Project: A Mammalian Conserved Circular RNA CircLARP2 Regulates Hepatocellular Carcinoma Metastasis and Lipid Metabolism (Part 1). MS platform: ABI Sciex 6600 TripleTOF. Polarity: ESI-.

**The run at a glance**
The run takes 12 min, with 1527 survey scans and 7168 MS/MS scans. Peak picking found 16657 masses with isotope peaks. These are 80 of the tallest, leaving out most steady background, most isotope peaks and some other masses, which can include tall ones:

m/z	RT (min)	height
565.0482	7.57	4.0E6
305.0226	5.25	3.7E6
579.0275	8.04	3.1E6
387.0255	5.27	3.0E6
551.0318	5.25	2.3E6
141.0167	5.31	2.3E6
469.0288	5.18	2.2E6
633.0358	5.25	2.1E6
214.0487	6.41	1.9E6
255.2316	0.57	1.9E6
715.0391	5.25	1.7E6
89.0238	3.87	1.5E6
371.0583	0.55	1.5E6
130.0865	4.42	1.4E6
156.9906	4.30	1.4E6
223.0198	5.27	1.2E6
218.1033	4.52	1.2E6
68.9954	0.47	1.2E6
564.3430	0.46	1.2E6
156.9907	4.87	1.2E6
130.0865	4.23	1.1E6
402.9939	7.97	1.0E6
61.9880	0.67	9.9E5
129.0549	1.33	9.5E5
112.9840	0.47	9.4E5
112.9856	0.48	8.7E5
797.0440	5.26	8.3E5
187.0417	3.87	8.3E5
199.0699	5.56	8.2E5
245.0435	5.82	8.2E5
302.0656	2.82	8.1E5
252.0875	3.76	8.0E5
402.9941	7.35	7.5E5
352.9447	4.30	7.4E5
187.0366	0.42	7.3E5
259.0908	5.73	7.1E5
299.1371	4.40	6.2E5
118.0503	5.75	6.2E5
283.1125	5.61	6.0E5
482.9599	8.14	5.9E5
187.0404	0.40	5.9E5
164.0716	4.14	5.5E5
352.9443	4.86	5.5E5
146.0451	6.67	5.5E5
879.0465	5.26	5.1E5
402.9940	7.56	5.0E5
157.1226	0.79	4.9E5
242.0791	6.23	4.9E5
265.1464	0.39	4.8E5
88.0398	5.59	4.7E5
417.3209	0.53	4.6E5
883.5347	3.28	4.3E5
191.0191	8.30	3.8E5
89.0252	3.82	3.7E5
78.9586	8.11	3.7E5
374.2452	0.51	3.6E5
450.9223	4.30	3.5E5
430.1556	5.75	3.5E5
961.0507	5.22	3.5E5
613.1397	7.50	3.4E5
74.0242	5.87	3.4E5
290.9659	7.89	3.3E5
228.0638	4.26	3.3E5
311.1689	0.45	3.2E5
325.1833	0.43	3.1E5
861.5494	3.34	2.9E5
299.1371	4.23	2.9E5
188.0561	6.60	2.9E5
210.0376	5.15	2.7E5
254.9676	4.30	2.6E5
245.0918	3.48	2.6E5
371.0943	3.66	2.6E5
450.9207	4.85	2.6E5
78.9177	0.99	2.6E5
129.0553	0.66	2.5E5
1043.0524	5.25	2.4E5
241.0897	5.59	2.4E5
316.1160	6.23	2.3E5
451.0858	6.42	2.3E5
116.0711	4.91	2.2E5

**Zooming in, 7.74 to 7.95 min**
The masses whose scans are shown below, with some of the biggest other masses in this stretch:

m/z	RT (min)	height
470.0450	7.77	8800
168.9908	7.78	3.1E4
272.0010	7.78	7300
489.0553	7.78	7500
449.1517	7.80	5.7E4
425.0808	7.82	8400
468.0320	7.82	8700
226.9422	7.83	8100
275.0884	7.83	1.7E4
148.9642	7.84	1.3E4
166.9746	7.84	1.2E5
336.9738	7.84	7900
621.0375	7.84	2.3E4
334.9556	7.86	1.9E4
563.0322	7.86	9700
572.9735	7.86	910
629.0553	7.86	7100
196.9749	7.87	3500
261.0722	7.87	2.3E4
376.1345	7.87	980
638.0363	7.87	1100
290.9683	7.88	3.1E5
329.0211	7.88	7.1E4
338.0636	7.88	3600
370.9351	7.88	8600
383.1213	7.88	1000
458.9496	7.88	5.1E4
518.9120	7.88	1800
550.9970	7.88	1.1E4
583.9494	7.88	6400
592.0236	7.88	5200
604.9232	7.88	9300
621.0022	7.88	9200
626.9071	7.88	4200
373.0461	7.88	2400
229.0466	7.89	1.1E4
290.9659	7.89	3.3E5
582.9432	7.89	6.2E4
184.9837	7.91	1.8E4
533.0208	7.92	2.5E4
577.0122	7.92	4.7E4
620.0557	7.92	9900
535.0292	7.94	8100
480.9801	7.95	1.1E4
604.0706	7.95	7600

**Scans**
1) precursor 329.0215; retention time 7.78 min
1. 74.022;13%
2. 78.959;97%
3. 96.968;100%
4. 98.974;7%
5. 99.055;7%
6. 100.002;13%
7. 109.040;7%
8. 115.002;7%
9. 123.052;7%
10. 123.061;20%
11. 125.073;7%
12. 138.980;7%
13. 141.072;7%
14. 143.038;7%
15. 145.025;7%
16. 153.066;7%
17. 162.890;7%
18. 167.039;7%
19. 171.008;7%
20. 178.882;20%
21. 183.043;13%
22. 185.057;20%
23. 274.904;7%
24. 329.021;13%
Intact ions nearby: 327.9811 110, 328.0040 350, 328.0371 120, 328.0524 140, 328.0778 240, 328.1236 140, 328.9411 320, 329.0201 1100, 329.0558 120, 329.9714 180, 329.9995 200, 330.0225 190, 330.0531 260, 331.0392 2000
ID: Likely formula C8H15N2O8PS ([M-H]-, ion C8H14N2O8PS-). Much of the strong signal is not assigned to this ion.

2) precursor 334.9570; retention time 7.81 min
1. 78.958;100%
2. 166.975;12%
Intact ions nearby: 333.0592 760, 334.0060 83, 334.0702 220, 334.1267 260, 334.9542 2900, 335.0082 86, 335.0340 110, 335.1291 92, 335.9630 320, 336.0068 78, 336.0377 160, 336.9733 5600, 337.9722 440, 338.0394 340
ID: Best ion formula, uncertain: C6H9O12P2-.
Chance of each structure for C3H5O6P [2M-H]-:
  Phosphoenolpyruvate, C=C(OP(=O)(O)O)C(=O)O (28%)
  O=P12OC(CO)C(O)(O1)O2 (5%)
  (1-hydroxy-3-oxoprop-1-en-2-yl) dihydrogen phosphate, O=CC(=CO)OP(=O)(O)O (4%)
  CC1(O)OP2(=O)OC1(O)O2 (3%)
  not listed (60%)
Peak formulas, by exact mass:
  166.975 = C3H4O6P- (C3H5O6P lost)
  78.958 = O3P-

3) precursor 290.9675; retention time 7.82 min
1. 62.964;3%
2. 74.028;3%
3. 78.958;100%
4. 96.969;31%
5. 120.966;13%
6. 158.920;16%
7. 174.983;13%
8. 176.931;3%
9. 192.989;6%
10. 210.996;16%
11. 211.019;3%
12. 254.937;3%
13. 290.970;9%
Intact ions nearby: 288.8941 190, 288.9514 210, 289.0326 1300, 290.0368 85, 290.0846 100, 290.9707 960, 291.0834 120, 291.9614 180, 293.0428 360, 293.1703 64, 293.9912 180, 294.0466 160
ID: Likely formula C5H10O10P2 ([M-H]-, ion C5H9O10P2-).
Chance of each structure for C5H10O10P2 [M-H]-:
  5-phospho-ribose cyclic-1,2-phosphate, O=P(O)(O)OCC1OC2OP(=O)(O)OC2C1O (17%)
  O=C1COP(=O)(O)OP(=O)(O)OCC(O)C1O (5%)
  not listed (78%)
Peak formulas, by exact mass:
  290.970 = C5H9O10P2- (precursor)
  192.989 = C5H6O6P- (H3PO4 lost)
  96.969 = H2O4P- (C5H7O6P lost)
  78.958 = O3P-

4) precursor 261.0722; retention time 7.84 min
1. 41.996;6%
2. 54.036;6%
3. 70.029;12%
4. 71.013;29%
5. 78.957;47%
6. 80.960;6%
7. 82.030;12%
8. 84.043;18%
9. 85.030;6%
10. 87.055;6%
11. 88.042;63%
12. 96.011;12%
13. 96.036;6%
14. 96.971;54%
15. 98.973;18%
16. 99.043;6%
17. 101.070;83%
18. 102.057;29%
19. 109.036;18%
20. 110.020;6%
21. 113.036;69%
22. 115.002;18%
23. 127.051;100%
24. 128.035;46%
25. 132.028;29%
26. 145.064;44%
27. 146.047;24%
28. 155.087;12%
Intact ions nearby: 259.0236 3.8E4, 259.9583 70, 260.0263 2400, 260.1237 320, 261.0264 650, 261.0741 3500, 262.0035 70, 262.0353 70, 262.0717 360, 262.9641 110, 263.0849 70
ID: Composition C9H13N2O7-; not identified further. Class: Carboxylic acids and derivatives.
Peak formulas, by exact mass:
  146.047 = C5H8NO4- (C4H5NO3 lost)
  128.035 = C5H6NO3- (C4H7NO4 lost)
  127.051 = C5H7N2O2- (C4H6O5 lost)
  113.036 = C4H5N2O2- (C5H8O5 lost)
  102.057 = C4H8NO2- (C5H5NO5 lost)
  88.042 = C3H6NO2- (C6H7NO5 lost)
  87.055 = C3H7N2O- (C6H6O6 lost)
  85.030 = C4H5O2- (C5H8N2O5 lost)
  82.030 = C4H4NO- (C5H9NO6 lost)
  71.013 = C3H3O2- (C6H10N2O5 lost)
  70.029 = C3H4NO- (C6H9NO6 lost)
  54.036 = C3H4N-

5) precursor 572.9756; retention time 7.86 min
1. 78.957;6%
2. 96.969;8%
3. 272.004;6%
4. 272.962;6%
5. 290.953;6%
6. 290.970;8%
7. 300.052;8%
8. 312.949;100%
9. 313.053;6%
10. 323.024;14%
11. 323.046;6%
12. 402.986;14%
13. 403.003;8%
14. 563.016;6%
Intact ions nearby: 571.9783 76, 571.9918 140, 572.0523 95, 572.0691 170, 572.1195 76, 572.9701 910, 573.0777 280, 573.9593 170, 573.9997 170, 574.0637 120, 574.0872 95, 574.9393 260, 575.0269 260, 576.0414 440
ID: Likely formula C11H23O19P3 ([M+Na-2H]-, ion C11H21NaO19P3-). Class: Organooxygen compounds. Another ion of the same compound would help confirm this.
Peak formulas, by exact mass:
  323.024 = C7H18O8P3-
  312.949 = C5H8NaO10P2-
  96.969 = H2O4P-

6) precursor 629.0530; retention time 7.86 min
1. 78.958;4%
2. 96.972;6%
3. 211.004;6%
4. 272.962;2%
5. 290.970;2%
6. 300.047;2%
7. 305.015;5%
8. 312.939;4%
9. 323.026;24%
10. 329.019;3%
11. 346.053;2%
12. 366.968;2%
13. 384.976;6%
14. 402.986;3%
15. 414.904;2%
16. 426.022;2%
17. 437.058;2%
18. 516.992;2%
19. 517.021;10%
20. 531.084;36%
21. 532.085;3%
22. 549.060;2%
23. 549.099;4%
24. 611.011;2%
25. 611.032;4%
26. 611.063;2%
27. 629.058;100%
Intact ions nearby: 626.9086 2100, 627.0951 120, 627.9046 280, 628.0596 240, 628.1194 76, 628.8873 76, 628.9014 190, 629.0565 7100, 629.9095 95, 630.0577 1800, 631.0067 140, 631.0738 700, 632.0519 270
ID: Best ion formula, uncertain: C18H23N4O17P2-.

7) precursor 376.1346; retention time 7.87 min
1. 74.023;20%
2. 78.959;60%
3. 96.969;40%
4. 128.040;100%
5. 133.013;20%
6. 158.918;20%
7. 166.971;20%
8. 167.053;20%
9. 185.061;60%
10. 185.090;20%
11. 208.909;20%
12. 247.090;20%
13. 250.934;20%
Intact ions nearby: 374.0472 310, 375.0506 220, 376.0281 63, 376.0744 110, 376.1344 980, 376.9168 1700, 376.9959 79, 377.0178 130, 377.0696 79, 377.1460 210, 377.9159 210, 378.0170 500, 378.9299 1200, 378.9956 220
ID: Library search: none. No formula scored well. Mass differences fit C5H7NO3 to 247.090. By mass alone: 74.023 C2H4NO2-.

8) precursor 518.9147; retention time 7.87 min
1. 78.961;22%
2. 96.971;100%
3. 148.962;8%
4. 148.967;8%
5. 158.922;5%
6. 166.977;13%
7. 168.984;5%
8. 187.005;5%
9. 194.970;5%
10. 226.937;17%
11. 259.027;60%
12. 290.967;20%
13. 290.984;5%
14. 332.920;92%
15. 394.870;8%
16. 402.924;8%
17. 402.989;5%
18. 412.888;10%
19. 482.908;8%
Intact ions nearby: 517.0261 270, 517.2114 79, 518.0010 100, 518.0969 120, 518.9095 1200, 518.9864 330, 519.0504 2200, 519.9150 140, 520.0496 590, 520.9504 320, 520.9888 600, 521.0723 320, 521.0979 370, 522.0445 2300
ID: Reads as inorganic or metal-containing ion.

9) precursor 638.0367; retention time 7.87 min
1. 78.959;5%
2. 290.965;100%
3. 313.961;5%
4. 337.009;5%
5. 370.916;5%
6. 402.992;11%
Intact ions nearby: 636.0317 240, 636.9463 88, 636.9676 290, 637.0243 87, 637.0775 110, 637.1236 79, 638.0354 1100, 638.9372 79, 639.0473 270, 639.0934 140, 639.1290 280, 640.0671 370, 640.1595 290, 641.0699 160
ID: Composition C15H23N5O17P3-; not identified further. Class: Purine nucleotides. This scan alone may not settle the call.
Peak formulas, by exact mass:
  78.959 = O3P-

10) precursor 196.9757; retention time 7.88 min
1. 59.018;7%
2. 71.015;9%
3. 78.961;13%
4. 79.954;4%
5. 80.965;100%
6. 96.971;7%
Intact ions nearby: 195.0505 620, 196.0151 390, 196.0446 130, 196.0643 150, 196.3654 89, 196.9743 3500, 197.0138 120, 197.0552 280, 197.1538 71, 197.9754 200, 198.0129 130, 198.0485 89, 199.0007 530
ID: Reads as inorganic or metal-containing ion.

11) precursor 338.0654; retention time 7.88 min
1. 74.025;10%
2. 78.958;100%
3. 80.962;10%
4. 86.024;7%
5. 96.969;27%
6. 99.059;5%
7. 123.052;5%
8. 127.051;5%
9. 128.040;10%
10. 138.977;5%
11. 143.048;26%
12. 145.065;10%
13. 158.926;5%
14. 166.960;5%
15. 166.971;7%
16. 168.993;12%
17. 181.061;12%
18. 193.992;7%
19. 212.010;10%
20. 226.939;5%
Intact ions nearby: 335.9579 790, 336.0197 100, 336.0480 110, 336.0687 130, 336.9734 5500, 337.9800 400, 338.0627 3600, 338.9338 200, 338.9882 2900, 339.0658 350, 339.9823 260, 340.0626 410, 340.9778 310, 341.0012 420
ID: Best ion formula, uncertain: C10H16N3O8S-. This scan alone may not settle the call. Much of the strong signal is not assigned to this ion.

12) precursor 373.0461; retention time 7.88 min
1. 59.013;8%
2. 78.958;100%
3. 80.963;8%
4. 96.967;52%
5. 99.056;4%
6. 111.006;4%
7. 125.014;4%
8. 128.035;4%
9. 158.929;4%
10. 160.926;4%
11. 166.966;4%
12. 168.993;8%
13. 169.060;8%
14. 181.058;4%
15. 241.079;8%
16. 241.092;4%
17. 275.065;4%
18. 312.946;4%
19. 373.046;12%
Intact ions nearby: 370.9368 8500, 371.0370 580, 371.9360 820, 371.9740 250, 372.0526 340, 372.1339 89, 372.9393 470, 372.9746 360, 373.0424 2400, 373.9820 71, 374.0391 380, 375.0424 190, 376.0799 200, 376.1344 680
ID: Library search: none. Ranked ion formulas (unconfirmed): C15H18ClN2O3S2-, score 0.21. By mass alone: 59.013 C2H3O2-.

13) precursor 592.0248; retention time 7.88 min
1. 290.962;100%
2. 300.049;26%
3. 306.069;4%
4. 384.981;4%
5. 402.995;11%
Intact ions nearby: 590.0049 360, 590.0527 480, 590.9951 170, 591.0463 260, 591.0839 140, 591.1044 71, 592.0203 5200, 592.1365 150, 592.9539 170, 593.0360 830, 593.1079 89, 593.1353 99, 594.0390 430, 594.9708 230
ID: Reads as inorganic or metal-containing ion.

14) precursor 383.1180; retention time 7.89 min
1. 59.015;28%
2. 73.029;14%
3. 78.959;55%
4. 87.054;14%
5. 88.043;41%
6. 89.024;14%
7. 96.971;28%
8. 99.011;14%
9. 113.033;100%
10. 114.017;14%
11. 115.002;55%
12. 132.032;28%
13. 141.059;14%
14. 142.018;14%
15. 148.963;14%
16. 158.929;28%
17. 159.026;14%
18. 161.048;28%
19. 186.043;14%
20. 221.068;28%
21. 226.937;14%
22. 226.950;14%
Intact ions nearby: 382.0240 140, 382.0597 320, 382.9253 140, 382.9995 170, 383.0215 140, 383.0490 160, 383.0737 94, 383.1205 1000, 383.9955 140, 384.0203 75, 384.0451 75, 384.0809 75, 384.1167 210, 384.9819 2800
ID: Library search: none. No formula scored well. By mass alone: 89.024 C3H5O3-, 73.029 C3H5O2-, 59.015 C2H3O2-.

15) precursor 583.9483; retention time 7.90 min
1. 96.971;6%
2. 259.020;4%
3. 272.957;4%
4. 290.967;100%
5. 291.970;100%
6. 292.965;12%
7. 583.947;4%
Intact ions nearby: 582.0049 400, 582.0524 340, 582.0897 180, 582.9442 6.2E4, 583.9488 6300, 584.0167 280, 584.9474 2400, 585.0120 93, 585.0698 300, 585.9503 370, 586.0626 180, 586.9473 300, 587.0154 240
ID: Reads as inorganic or metal-containing ion.

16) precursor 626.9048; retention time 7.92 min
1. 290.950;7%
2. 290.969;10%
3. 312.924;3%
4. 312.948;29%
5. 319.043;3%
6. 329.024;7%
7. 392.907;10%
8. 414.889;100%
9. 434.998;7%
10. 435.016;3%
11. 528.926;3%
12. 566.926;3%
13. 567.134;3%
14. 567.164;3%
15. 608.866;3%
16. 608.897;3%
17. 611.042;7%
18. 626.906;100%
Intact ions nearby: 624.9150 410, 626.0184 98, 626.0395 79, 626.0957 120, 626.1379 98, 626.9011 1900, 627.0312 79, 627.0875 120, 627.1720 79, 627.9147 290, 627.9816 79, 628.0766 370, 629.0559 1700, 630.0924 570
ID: Reads as inorganic or metal-containing ion.

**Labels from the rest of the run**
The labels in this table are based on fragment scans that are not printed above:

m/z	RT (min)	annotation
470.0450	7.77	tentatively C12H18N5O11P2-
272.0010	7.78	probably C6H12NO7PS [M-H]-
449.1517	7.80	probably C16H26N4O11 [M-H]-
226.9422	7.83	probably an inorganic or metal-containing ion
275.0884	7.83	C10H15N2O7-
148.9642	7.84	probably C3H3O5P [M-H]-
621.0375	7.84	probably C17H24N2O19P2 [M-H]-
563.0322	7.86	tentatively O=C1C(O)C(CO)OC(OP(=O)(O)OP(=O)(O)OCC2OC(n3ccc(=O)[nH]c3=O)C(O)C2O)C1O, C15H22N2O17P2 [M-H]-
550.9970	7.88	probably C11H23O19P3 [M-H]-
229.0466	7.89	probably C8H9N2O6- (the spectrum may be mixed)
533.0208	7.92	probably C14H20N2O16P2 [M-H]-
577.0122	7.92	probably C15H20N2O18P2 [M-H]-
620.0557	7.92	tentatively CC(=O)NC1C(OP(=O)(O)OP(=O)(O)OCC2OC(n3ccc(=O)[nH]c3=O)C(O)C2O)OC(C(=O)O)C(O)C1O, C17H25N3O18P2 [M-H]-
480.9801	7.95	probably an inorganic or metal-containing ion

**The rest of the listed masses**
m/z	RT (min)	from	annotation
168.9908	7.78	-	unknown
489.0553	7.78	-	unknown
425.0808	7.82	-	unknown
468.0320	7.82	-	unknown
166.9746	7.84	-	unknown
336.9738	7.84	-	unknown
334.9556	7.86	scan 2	tentatively C6H9O12P2-
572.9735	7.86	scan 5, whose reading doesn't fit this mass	unknown
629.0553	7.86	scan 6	tentatively C18H23N4O17P2-
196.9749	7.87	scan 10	probably an inorganic or metal-containing ion
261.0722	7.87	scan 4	C9H13N2O7-
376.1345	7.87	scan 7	unknown
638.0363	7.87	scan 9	probably C15H23N5O17P3-
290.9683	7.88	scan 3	probably C5H10O10P2 [M-H]-
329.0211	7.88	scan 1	probably C8H15N2O8PS [M-H]- (the spectrum may be mixed)
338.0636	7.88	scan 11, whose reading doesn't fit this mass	unknown
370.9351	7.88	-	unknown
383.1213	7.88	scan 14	unknown
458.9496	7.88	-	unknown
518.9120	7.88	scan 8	probably an inorganic or metal-containing ion
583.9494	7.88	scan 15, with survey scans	probably an isotope peak of 582.9432
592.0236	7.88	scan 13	probably an inorganic or metal-containing ion
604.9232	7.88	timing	probably [2M+Na-2H]- of the molecule that gives 290.9683 (C5H10O10P2)
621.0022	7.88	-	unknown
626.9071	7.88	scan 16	probably an inorganic or metal-containing ion
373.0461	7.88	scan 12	unknown
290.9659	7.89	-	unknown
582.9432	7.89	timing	probably [2M-H]- of the molecule that gives 290.9683 (C5H10O10P2)
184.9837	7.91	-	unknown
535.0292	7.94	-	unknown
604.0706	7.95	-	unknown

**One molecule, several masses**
- At 7.88 min, 3 masses probably come from one molecule, C5H10O10P2: 290.9683 [M-H]-, 582.9432 [2M-H]- and 604.9232 [2M+Na-2H]-.